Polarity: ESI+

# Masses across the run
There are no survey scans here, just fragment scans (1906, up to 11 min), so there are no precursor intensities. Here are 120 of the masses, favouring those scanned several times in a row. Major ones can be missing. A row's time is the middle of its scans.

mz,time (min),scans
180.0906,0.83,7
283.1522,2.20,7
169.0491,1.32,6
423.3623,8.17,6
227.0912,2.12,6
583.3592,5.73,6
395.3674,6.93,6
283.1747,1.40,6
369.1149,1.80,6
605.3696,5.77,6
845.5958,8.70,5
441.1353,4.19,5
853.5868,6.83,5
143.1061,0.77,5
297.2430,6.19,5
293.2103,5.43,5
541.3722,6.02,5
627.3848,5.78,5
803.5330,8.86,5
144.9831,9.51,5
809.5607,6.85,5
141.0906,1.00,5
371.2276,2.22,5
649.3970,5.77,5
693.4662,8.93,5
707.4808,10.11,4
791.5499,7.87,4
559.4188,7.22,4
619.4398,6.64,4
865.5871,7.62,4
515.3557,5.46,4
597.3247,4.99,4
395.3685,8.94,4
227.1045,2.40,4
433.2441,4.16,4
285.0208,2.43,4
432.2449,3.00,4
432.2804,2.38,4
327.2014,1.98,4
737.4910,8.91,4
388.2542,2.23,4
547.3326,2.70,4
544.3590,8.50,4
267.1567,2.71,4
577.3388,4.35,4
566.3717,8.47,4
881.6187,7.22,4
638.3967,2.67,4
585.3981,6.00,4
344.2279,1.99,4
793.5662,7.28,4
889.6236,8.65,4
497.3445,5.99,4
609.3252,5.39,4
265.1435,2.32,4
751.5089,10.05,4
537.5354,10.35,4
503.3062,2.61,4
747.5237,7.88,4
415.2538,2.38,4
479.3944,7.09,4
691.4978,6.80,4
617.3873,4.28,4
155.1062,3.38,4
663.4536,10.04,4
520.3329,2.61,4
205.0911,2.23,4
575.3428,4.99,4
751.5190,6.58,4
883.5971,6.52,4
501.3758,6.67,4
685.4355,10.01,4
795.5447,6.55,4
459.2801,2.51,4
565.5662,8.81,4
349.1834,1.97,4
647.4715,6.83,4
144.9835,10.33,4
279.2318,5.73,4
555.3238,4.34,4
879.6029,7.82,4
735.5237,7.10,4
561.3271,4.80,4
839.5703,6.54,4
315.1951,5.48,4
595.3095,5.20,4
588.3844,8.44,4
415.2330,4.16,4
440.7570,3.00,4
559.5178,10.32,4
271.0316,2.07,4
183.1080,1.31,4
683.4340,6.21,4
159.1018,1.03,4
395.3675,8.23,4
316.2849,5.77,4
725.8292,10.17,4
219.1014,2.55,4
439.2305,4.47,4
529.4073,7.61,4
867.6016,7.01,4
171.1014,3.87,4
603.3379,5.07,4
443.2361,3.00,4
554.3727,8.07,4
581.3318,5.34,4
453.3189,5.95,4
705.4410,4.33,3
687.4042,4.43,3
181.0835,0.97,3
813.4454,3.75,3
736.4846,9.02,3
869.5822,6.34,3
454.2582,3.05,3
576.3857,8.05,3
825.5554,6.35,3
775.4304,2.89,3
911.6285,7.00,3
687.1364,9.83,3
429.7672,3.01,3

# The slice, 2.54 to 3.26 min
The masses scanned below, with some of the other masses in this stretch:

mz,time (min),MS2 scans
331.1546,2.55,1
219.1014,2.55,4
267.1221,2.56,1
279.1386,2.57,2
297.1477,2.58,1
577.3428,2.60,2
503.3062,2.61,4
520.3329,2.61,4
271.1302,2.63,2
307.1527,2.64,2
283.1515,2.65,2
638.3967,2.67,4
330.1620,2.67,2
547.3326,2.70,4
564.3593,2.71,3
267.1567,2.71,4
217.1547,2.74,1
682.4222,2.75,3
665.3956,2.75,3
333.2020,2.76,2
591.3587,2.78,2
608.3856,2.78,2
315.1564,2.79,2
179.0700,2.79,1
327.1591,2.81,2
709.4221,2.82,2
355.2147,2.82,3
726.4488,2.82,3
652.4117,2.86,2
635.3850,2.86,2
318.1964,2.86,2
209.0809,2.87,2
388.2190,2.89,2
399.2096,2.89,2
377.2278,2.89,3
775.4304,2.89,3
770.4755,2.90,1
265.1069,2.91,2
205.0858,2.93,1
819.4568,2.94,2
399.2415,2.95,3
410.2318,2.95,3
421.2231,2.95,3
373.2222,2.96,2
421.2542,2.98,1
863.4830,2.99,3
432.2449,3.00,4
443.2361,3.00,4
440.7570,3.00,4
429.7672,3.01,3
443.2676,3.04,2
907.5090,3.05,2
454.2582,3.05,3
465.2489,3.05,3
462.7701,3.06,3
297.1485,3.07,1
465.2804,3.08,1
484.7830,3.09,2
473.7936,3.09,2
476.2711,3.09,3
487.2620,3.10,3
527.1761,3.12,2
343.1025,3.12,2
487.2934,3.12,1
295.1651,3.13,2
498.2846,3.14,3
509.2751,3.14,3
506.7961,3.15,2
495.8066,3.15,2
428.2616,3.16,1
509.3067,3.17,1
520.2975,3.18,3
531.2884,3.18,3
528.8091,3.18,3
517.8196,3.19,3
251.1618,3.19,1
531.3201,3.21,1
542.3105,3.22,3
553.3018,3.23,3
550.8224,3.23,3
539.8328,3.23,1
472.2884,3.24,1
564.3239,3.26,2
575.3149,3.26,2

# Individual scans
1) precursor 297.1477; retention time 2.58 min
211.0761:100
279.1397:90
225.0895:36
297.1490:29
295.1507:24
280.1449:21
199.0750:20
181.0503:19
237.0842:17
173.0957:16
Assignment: Ion formula probably C19H21O3+.

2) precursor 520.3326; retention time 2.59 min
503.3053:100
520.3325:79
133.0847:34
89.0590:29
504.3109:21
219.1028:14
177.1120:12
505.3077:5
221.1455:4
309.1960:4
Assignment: Likely undecaethylene glycol, OCCOCCOCCOCCOCCOCCOCCOCCOCCOCCOCCO (C22H46O12, [M+NH4]+). Estimated probability 0.84.
Peak assignments:
- 89.0590: C4H9O2+
- 177.1120: C8H17O4+
- 503.3053: C22H47O12+ loss of NH3
- 520.3325: C22H50NO12+ precursor
Possible structures for C22H46O12 [M+NH4]+ (probability):
- undecaethylene glycol, OCCOCCOCCOCCOCCOCCOCCOCCOCCOCCOCCO: 0.84
- not listed: 0.16

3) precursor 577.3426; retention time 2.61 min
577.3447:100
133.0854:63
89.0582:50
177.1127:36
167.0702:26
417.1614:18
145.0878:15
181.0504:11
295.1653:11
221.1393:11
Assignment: Ion formula probably C25H53O14+. A better scan would help confirm this.

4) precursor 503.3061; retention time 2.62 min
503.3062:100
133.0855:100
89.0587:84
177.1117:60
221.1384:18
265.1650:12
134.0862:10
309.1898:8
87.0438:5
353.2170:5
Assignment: Appears at about the same time as scan 2, and together they fit one molecule, C22H46O12, as [M+NH4]+ there and [M+H]+ here. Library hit: undecaethylene glycol; C22H46O12; [M+H]+; OCCOCCOCCOCCOCCOCCOCCOCCOCCOCCOCCO.
Peak assignments:
- 87.0438: C4H7O2+
- 89.0587: C4H9O2+
- 133.0855: C6H13O3+
- 177.1117: C8H17O4+
- 221.1384: C10H21O5+
- 265.1650: C12H25O6+
- 503.3062: C22H47O12+ precursor

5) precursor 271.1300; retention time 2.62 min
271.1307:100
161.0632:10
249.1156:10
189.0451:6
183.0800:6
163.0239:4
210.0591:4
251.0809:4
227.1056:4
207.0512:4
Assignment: Ion formula probably C15H20NaO3+.

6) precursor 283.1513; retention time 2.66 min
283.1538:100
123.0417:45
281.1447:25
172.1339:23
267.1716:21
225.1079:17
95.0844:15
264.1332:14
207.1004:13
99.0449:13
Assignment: Not annotated.

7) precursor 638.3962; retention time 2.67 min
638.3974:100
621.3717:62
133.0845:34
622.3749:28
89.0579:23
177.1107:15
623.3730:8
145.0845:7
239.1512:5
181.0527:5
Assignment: Ion formula probably C27H60NO15+. Another ion of the same compound would help confirm this.

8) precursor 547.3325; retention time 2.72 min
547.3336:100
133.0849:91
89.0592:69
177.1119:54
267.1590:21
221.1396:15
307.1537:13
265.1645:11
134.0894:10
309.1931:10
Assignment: [M+H]+ of C24H50O13; best candidate, uncertain: dodecaethylene glycol, OCCOCCOCCOCCOCCOCCOCCOCCOCCOCCOCCOCCO. A better scan would help confirm this. Estimated probability 0.63.
Peak assignments:
- 89.0592: C4H9O2+
- 133.0849: C6H13O3+
- 177.1119: C8H17O4+
- 265.1645: C12H25O6+
- 267.1590: C15H23O4+
- 547.3336: C24H51O13+ precursor
Possible structures for C24H50O13 [M+H]+ (probability):
- dodecaethylene glycol, OCCOCCOCCOCCOCCOCCOCCOCCOCCOCCOCCOCCO: 0.63
- not listed: 0.37

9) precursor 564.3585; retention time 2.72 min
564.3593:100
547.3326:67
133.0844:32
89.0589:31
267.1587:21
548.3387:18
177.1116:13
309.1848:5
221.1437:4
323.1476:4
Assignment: Comes out with scan 8, and the two masses fit one molecule, C24H50O13, as [M+H]+ there and [M+NH4]+ here. Likely dodecaethylene glycol, OCCOCCOCCOCCOCCOCCOCCOCCOCCOCCOCCOCCO (C24H50O13, [M+NH4]+). Estimated probability 0.83.
Peak assignments:
- 89.0589: C4H9O2+
- 177.1116: C8H17O4+
- 267.1587: C15H23O4+
- 309.1848: C21H25O2+
- 547.3326: C24H51O13+ loss of NH3
- 564.3593: C24H54NO13+ precursor
Possible structures for C24H50O13 [M+NH4]+ (probability):
- dodecaethylene glycol, OCCOCCOCCOCCOCCOCCOCCOCCOCCOCCOCCOCCO: 0.83
- not listed: 0.17

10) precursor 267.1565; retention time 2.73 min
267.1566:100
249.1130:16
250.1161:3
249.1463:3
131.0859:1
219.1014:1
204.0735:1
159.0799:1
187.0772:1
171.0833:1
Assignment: Ion formula probably C13H24NaO4+. A better scan would help confirm this.

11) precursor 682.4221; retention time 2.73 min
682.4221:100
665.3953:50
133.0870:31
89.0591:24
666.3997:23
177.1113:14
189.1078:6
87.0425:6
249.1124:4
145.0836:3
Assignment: Ion formula probably C29H64NO16+. Another ion of the same compound would help confirm this. Estimated probability 0.73.
Peak assignments:
- 89.0591: C4H9O2+
- 177.1113: C8H17O4+
- 249.1124: C14H17O4+
- 665.3953: C29H61O16+ loss of NH3
- 682.4221: C29H64NO16+ precursor

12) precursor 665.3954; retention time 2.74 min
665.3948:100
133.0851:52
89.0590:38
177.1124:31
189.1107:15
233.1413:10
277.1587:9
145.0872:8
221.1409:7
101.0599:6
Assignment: Ion formula probably C29H61O16+. Another ion of the same compound would help confirm this. Estimated probability 0.74.
Peak assignments:
- 89.0590: C4H9O2+
- 101.0599: C5H9O2+
- 133.0851: C6H13O3+
- 177.1124: C8H17O4+
- 277.1587: C20H21O+
- 665.3948: C29H61O16+ precursor

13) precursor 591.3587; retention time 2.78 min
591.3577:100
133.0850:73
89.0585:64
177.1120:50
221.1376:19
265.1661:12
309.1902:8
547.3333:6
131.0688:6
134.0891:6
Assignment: Likely HO-PEG13-OH, OCCOCCOCCOCCOCCOCCOCCOCCOCCOCCOCCOCCOCCO (C26H54O14, [M+H]+). A better scan would help confirm this. Estimated probability 0.78.
Peak assignments:
- 133.0850: C6H13O3+
- 177.1120: C8H17O4+
- 221.1376: C10H21O5+
- 309.1902: C14H29O7+
- 547.3333: C24H51O13+ loss of C2H4O
- 591.3577: C26H55O14+ precursor
Possible structures for C26H54O14 [M+H]+ (probability):
- HO-PEG13-OH, OCCOCCOCCOCCOCCOCCOCCOCCOCCOCCOCCOCCOCCO: 0.78
- not listed: 0.22

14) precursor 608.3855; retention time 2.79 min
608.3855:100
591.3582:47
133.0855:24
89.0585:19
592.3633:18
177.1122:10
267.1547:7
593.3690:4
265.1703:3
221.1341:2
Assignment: Appears at about the same time as scan 13, and together they fit one molecule, C26H54O14, as [M+H]+ there and [M+NH4]+ here. C26H54O14, seen as [M+NH4]+; assigned to HO-PEG13-OH, OCCOCCOCCOCCOCCOCCOCCOCCOCCOCCOCCOCCOCCO. A better scan would help confirm this. Estimated probability 0.93.
Peak assignments:
- 133.0855: C6H13O3+
- 177.1122: C8H17O4+
- 591.3582: C26H55O14+ loss of NH3
- 608.3855: C26H58NO14+ precursor
Possible structures for C26H54O14 [M+NH4]+ (probability):
- HO-PEG13-OH, OCCOCCOCCOCCOCCOCCOCCOCCOCCOCCOCCOCCOCCO: 0.93
- not listed: 0.07

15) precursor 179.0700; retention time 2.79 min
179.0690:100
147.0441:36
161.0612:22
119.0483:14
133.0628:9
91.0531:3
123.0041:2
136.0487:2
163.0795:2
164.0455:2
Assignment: [M+H]+ of C10H10O3; best candidate, uncertain: Coniferyl aldehyde, COc1cc(C=CC=O)ccc1O. A better scan would help confirm this. Estimated probability 0.67.
Peak assignments:
- 91.0531: C7H7+ loss of C3H4O3
- 119.0483: C8H7O+ loss of C2H4O2
- 147.0441: C9H7O2+ loss of CH4O
- 179.0690: C10H11O3+ precursor
Possible structures for C10H10O3 [M+H]+ (probability):
- Coniferyl aldehyde, COc1cc(C=CC=O)ccc1O: 0.67
- 3-(3-hydroxy-4-methoxyphenyl)prop-2-enal, COc1ccc(C=CC=O)cc1O: 0.04
- not listed: 0.29

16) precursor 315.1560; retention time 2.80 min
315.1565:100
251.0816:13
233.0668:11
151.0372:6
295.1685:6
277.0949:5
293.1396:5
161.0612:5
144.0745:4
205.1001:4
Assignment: Ion formula probably C17H24NaO4+. A better scan would help confirm this.

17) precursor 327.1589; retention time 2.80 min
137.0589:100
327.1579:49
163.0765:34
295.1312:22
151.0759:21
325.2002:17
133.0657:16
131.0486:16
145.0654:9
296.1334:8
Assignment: Composition C20H23O4+; not identified further. A better scan would help confirm this. Estimated probability 0.97.
Peak assignments:
- 131.0486: C9H7O+ loss of C11H16O3
- 137.0589: C8H9O2+ loss of C12H14O2
- 145.0654: C10H9O+ loss of C10H14O3
- 151.0759: C9H11O2+ loss of C11H12O2
- 295.1312: C19H19O3+ loss of CH4O
- 327.1579: C20H23O4+ precursor

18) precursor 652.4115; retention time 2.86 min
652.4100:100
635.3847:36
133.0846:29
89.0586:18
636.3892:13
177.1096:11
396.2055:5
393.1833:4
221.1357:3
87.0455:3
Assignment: Composition C28H62NO15+; not identified further. A better scan would help confirm this.

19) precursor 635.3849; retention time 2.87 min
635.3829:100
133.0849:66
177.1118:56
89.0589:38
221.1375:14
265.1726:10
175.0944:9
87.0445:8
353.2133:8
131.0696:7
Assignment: Likely HO-PEG14-OH, OCCOCCOCCOCCOCCOCCOCCOCCOCCOCCOCCOCCOCCOCCO (C28H58O15, [M+H]+). A better scan would help confirm this. Estimated probability 0.78.
Peak assignments:
- 87.0445: C4H7O2+
- 89.0589: C4H9O2+
- 131.0696: C6H11O3+
- 133.0849: C6H13O3+
- 177.1118: C8H17O4+
- 221.1375: C10H21O5+
- 635.3829: C28H59O15+ precursor
Possible structures for C28H58O15 [M+H]+ (probability):
- HO-PEG14-OH, OCCOCCOCCOCCOCCOCCOCCOCCOCCOCCOCCOCCOCCOCCO: 0.78
- not listed: 0.22

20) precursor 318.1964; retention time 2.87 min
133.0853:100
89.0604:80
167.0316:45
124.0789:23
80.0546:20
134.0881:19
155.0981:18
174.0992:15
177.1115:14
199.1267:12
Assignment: No confident match or formula.

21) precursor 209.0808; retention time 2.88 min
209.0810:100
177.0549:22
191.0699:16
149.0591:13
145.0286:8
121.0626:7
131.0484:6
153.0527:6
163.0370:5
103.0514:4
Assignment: [M+H]+ of C11H12O4; best candidate, uncertain: Sinapaldehyde, COc1cc(C=CC=O)cc(OC)c1O. Estimated probability 0.62.
Peak assignments:
- 131.0484: C9H7O+ loss of C2H6O3
- 145.0286: C9H5O2+
- 149.0591: C9H9O2+ loss of C2H4O2
- 177.0549: C10H9O3+ loss of CH4O
- 191.0699: C11H11O3+ loss of H2O
- 209.0810: C11H13O4+ precursor
Possible structures for C11H12O4 [M+H]+ (probability):
- Sinapaldehyde, COc1cc(C=CC=O)cc(OC)c1O: 0.62
- 6,8-dimethoxy-2H-chromen-7-ol, COc1cc2c(c(OC)c1O)OCC=C2: 0.05
- C=CCC1=CC(=O)C(OC)=C(OC)C1=O (in silico): 0.03
- not listed: 0.30

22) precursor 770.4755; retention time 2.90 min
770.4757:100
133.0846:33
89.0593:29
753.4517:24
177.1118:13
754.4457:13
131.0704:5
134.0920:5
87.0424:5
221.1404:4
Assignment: Low-mass fragments fit 131.0704 C6H11O3+, 89.0593 C4H9O2+. Often a marker: 89.0593 (polyethylene glycol unit); isomers are possible.

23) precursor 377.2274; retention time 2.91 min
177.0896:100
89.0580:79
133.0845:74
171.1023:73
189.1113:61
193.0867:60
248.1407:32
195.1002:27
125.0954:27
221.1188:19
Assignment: Unknown.

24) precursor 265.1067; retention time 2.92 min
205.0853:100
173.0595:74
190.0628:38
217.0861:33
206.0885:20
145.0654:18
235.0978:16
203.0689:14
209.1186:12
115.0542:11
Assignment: Composition C14H17O5+; not identified further. A better scan would help confirm this. Estimated probability 0.95.
Peak assignments:
- 115.0542: C9H7+ loss of C5H10O5
- 145.0654: C10H9O+ loss of C4H8O4
- 173.0595: C11H9O2+ loss of C3H8O3
- 190.0628: C11H10O3+•
- 205.0853: C12H13O3+ loss of C2H4O2
- 217.0861: C13H13O3+ loss of CH4O2

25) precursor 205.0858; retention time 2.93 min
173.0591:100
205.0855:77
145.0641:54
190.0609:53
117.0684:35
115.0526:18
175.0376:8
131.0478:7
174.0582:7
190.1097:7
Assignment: Composition C12H13O3+; not identified further. A better scan would help confirm this. Estimated probability 0.98.
Peak assignments:
- 145.0641: C10H9O+ loss of C2H4O2
- 173.0591: C11H9O2+ loss of CH4O
- 205.0855: C12H13O3+ precursor

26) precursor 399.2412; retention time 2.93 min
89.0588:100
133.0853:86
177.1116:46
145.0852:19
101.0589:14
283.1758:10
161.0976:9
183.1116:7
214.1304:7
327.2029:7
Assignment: Low-mass fragments fit 89.0588 C4H9O2+. Often a marker: 89.0588 (polyethylene glycol unit); isomers are possible.

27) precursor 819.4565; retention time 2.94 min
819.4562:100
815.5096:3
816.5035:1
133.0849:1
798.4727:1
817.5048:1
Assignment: Ion formula probably C35H72NaO19+. Another ion of the same compound would help confirm this.

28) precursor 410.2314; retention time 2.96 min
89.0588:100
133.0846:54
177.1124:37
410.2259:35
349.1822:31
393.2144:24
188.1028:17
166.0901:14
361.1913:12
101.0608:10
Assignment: Low-mass fragments fit 89.0588 C4H9O2+. Often a marker: 89.0588 (polyethylene glycol unit); isomers are possible.

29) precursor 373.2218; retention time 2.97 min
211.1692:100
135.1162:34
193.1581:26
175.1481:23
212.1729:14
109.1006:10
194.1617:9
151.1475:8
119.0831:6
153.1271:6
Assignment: Tentatively CC1=C(CCC(C)OC2OC(CO)C(O)C(O)C2O)C(C)(C)CC(=O)C1 or a related isomer (C19H32O7, [M+H]+). Estimated probability 0.55.
Peak assignments:
- 109.1006: C8H13+
- 135.1162: C10H15+
- 151.1475: C11H19+
- 153.1271: C10H17O+
- 175.1481: C13H19+ loss of C6H14O7
- 193.1581: C13H21O+ loss of C6H12O6
- 211.1692: C13H23O2+ loss of C6H10O5

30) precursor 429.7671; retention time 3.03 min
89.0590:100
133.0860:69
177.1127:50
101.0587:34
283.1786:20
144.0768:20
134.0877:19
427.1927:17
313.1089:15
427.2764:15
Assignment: Low-mass fragments fit 133.0860 C6H13O3+, 89.0590 C4H9O2+. Often a marker: 133.0860 (polyethylene glycol unit), 89.0590 (polyethylene glycol unit); isomers are possible.

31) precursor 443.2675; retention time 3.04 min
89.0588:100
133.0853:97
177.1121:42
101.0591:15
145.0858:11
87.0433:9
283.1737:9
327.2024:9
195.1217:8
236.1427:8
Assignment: Low-mass fragments fit 145.0858 C7H13O3+, 89.0588 C4H9O2+, 87.0433 C4H7O2+. Often a marker: 89.0588 (polyethylene glycol unit); isomers are possible.

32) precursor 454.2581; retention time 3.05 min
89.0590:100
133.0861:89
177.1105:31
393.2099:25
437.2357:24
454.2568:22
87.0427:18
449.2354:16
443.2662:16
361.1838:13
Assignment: Low-mass fragments fit 133.0861 C6H13O3+, 89.0590 C4H9O2+. Often a marker: 133.0861 (polyethylene glycol unit), 89.0590 (polyethylene glycol unit); isomers are possible.

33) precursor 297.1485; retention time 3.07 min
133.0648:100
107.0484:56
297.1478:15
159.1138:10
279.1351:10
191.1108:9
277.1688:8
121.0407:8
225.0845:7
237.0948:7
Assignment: Ion C19H21O3+, likely [M+H]+ of C19H20O3; structure open. Estimated probability 0.80.
Peak assignments:
- 107.0484: C7H7O+ loss of C12H14O2
- 133.0648: C9H9O+ loss of C10H12O2
- 297.1478: C19H21O3+ precursor

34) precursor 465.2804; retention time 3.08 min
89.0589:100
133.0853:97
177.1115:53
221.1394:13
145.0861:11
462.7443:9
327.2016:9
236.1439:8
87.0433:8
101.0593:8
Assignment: Low-mass fragments fit 145.0861 C7H13O3+, 89.0589 C4H9O2+, 87.0433 C4H7O2+. Often a marker: 89.0589 (polyethylene glycol unit); isomers are possible.

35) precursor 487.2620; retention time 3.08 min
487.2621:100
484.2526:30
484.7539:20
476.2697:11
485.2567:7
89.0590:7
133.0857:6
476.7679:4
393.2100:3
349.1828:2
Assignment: Low-mass fragments fit 133.0857 C6H13O3+, 89.0590 C4H9O2+. Often a marker: 133.0857 (polyethylene glycol unit), 89.0590 (polyethylene glycol unit); isomers are possible.

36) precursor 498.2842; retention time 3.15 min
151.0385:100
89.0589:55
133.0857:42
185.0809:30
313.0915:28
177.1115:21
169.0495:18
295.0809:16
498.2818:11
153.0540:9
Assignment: Ion formula probably C29H40NO6+. A better scan would help confirm this. Estimated probability 0.72.
Peak assignments:
- 151.0385: C8H7O3+
- 153.0540: C8H9O3+
- 169.0495: C8H9O4+
- 185.0809: C9H13O4+
- 498.2818: C29H40NO6+ precursor

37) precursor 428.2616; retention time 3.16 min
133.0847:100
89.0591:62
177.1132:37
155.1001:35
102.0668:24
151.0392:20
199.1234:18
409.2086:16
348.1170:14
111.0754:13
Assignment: Low-mass fragments fit 89.0591 C4H9O2+. Often a marker: 89.0591 (polyethylene glycol unit); isomers are possible.

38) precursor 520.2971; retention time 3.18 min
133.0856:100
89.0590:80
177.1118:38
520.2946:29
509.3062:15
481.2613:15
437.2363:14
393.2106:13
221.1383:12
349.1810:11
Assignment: Low-mass fragments fit 133.0856 C6H13O3+, 89.0590 C4H9O2+. Often a marker: 133.0856 (polyethylene glycol unit), 89.0590 (polyethylene glycol unit); isomers are possible.

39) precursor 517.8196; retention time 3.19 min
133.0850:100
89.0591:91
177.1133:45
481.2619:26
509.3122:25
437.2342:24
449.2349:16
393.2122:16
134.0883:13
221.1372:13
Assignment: Low-mass fragments fit 89.0591 C4H9O2+. Often a marker: 89.0591 (polyethylene glycol unit); isomers are possible.

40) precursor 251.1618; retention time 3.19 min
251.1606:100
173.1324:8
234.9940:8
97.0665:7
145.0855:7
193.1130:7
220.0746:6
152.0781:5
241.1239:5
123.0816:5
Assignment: Ion formula probably C13H24NaO3+. A better scan would help confirm this.

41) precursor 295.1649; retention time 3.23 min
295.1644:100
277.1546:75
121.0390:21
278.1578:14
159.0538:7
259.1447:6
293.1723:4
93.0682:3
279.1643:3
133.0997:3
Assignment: Ion C15H23N2O4+, likely [M+H]+ of C15H22N2O4; structure open. A better scan would help confirm this. Estimated probability 0.77.
Peak assignments:
- 121.0390: C6H5N2O+ loss of C9H18O3
- 259.1447: C15H19N2O2+ loss of 2 H2O
- 277.1546: C15H21N2O3+ loss of H2O
- 295.1644: C15H23N2O4+ precursor

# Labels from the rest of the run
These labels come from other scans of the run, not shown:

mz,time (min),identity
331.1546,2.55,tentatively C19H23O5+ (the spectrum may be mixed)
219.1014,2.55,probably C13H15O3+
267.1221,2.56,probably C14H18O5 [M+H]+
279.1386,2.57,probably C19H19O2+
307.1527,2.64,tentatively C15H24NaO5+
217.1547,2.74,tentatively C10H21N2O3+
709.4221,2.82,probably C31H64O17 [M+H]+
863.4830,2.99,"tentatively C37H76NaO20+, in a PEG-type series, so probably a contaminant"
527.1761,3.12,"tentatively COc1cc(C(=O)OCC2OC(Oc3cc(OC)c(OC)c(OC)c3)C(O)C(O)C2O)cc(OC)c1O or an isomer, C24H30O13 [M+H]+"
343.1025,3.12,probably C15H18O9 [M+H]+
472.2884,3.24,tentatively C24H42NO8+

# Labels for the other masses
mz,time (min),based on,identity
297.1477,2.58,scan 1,tentatively C19H21O3+
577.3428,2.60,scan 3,tentatively C25H53O14+
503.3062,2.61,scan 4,"putatively undecaethylene glycol, C22H46O12 [M+H]+, usually a lab contaminant"
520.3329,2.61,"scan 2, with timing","probably [M+NH4]+ of the molecule that gives 503.3062 (putatively undecaethylene glycol), usually a lab contaminant"
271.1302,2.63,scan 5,tentatively C15H20NaO3+
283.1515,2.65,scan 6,no label
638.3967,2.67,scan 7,tentatively C27H60NO15+
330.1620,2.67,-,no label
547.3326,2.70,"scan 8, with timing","probably [M+H]+ of the molecule that gives 564.3593 (likely dodecaethylene glycol), usually a lab contaminant"
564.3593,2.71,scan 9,"likely dodecaethylene glycol, C24H50O13 [M+NH4]+, usually a lab contaminant"
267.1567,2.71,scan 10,tentatively C13H24NaO4+
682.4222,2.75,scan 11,tentatively C29H64NO16+
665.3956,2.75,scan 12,tentatively C29H61O16+
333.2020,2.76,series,"probably a PEG-type polymer or detergent, in a series 44.026 Da apart in neutral mass"
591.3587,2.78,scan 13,"likely HO-PEG13-OH, C26H54O14 [M+H]+, usually a lab contaminant"
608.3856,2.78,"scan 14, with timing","probably [M+NH4]+ of the molecule that gives 591.3587 (likely HO-PEG13-OH), usually a lab contaminant"
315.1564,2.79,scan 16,tentatively C17H24NaO4+
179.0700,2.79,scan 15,"tentatively Coniferyl aldehyde, C10H10O3 [M+H]+"
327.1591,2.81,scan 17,probably C20H23O4+
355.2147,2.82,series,"probably a PEG-type polymer or detergent, in a series 44.026 Da apart in neutral mass"
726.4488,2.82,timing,probably [M+NH4]+ of the molecule that gives 709.4221 (C31H64O17)
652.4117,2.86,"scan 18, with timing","probably [M+NH4]+ of the molecule that gives 635.3850 (likely HO-PEG14-OH), usually a lab contaminant"
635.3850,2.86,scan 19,"likely HO-PEG14-OH, C28H58O15 [M+H]+, usually a lab contaminant"
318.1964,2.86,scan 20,no label
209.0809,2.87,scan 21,"tentatively Sinapaldehyde, C11H12O4 [M+H]+"
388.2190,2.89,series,"probably a PEG-type polymer or detergent, in a series 44.026 Da apart in neutral mass"
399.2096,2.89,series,"probably a PEG-type polymer or detergent, in a series 44.026 Da apart in neutral mass"
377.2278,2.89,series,"probably a PEG-type polymer or detergent, in a series 44.026 Da apart in neutral mass"
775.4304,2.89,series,"probably a PEG-type polymer or detergent, in a series 44.026 Da apart in neutral mass"
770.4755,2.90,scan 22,no label
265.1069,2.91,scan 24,probably C14H17O5+
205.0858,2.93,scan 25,probably C12H13O3+
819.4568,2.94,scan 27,"tentatively C35H72NaO19+, in a PEG-type series, so probably a contaminant"
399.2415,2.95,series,"probably a PEG-type polymer or detergent, in a series 44.026 Da apart in neutral mass"
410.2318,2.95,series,"probably a PEG-type polymer or detergent, in a series 44.026 Da apart in neutral mass"
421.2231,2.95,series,"probably a PEG-type polymer or detergent, in a series 44.026 Da apart in neutral mass"
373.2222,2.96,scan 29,"tentatively CC1=C(CCC(C)OC2OC(CO)C(O)C(O)C2O)C(C)(C)CC(=O)C1 or an isomer, C19H32O7 [M+H]+"
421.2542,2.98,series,"probably a PEG-type polymer or detergent, in a series 44.026 Da apart in neutral mass"
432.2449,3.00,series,"probably a PEG-type polymer or detergent, in a series 44.026 Da apart in neutral mass"
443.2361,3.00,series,"probably a PEG-type polymer or detergent, in a series 44.026 Da apart in neutral mass"
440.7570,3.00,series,"probably a PEG-type polymer or detergent, in a series 44.026 Da apart in neutral mass"
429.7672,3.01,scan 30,no label
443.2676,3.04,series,"probably a PEG-type polymer or detergent, in a series 44.026 Da apart in neutral mass"
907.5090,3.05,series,"probably a PEG-type polymer or detergent, in a series 44.026 Da apart in neutral mass"
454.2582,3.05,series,"probably a PEG-type polymer or detergent, in a series 44.026 Da apart in neutral mass"
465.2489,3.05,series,"probably a PEG-type polymer or detergent, in a series 44.026 Da apart in neutral mass"
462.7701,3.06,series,"probably a PEG-type polymer or detergent, in a series 44.026 Da apart in neutral mass"
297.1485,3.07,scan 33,probably C19H20O3 [M+H]+
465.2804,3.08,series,"probably a PEG-type polymer or detergent, in a series 44.026 Da apart in neutral mass"
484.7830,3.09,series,"probably a PEG-type polymer or detergent, in a series 44.026 Da apart in neutral mass"
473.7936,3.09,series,"probably a PEG-type polymer or detergent, in a series 44.026 Da apart in neutral mass"
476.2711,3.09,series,"probably a PEG-type polymer or detergent, in a series 44.026 Da apart in neutral mass"
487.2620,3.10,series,"probably a PEG-type polymer or detergent, in a series 44.026 Da apart in neutral mass"
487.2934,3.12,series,"probably a PEG-type polymer or detergent, in a series 44.026 Da apart in neutral mass"
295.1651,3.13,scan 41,probably C15H22N2O4 [M+H]+
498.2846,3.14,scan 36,"tentatively C29H40NO6+, in a PEG-type series, so probably a contaminant"
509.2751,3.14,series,"probably a PEG-type polymer or detergent, in a series 44.026 Da apart in neutral mass"
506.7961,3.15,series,"probably a PEG-type polymer or detergent, in a series 44.026 Da apart in neutral mass"
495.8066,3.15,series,"probably a PEG-type polymer or detergent, in a series 44.026 Da apart in neutral mass"
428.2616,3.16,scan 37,no label
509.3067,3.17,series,"probably a PEG-type polymer or detergent, in a series 44.026 Da apart in neutral mass"
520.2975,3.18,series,"probably a PEG-type polymer or detergent, in a series 44.026 Da apart in neutral mass"
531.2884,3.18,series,"probably a PEG-type polymer or detergent, in a series 44.026 Da apart in neutral mass"
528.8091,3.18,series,"probably a PEG-type polymer or detergent, in a series 44.026 Da apart in neutral mass"
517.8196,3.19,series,"probably a PEG-type polymer or detergent, in a series 44.026 Da apart in neutral mass"
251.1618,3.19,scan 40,tentatively C13H24NaO3+
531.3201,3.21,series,"probably a PEG-type polymer or detergent, in a series 44.026 Da apart in neutral mass"
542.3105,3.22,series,"probably a PEG-type polymer or detergent, in a series 44.026 Da apart in neutral mass"
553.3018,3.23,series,"probably a PEG-type polymer or detergent, in a series 44.026 Da apart in neutral mass"
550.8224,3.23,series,"probably a PEG-type polymer or detergent, in a series 44.026 Da apart in neutral mass"
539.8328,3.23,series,"probably a PEG-type polymer or detergent, in a series 44.026 Da apart in neutral mass"
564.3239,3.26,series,"probably a PEG-type polymer or detergent, in a series 44.026 Da apart in neutral mass"
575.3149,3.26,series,"probably a PEG-type polymer or detergent, in a series 44.026 Da apart in neutral mass"

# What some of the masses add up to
- At 2.61 min, 2 masses probably come from one molecule, putatively undecaethylene glycol (C22H46O12), usually a lab contaminant: 503.3062 [M+H]+ and 520.3329 [M+NH4]+.
- At 2.71 min, 2 masses probably come from one molecule, likely dodecaethylene glycol (C24H50O13), usually a lab contaminant: 564.3593 [M+NH4]+ and 547.3326 [M+H]+.
- At 2.78 min, 2 masses probably come from one molecule, likely HO-PEG13-OH (C26H54O14), usually a lab contaminant: 591.3587 [M+H]+ and 608.3856 [M+NH4]+.
- At 2.82 min, 2 masses probably come from one molecule, C31H64O17: 709.4221 [M+H]+ and 726.4488 [M+NH4]+.
- At 2.86 min, 2 masses probably come from one molecule, likely HO-PEG14-OH (C28H58O15), usually a lab contaminant: 635.3850 [M+H]+ and 652.4117 [M+NH4]+.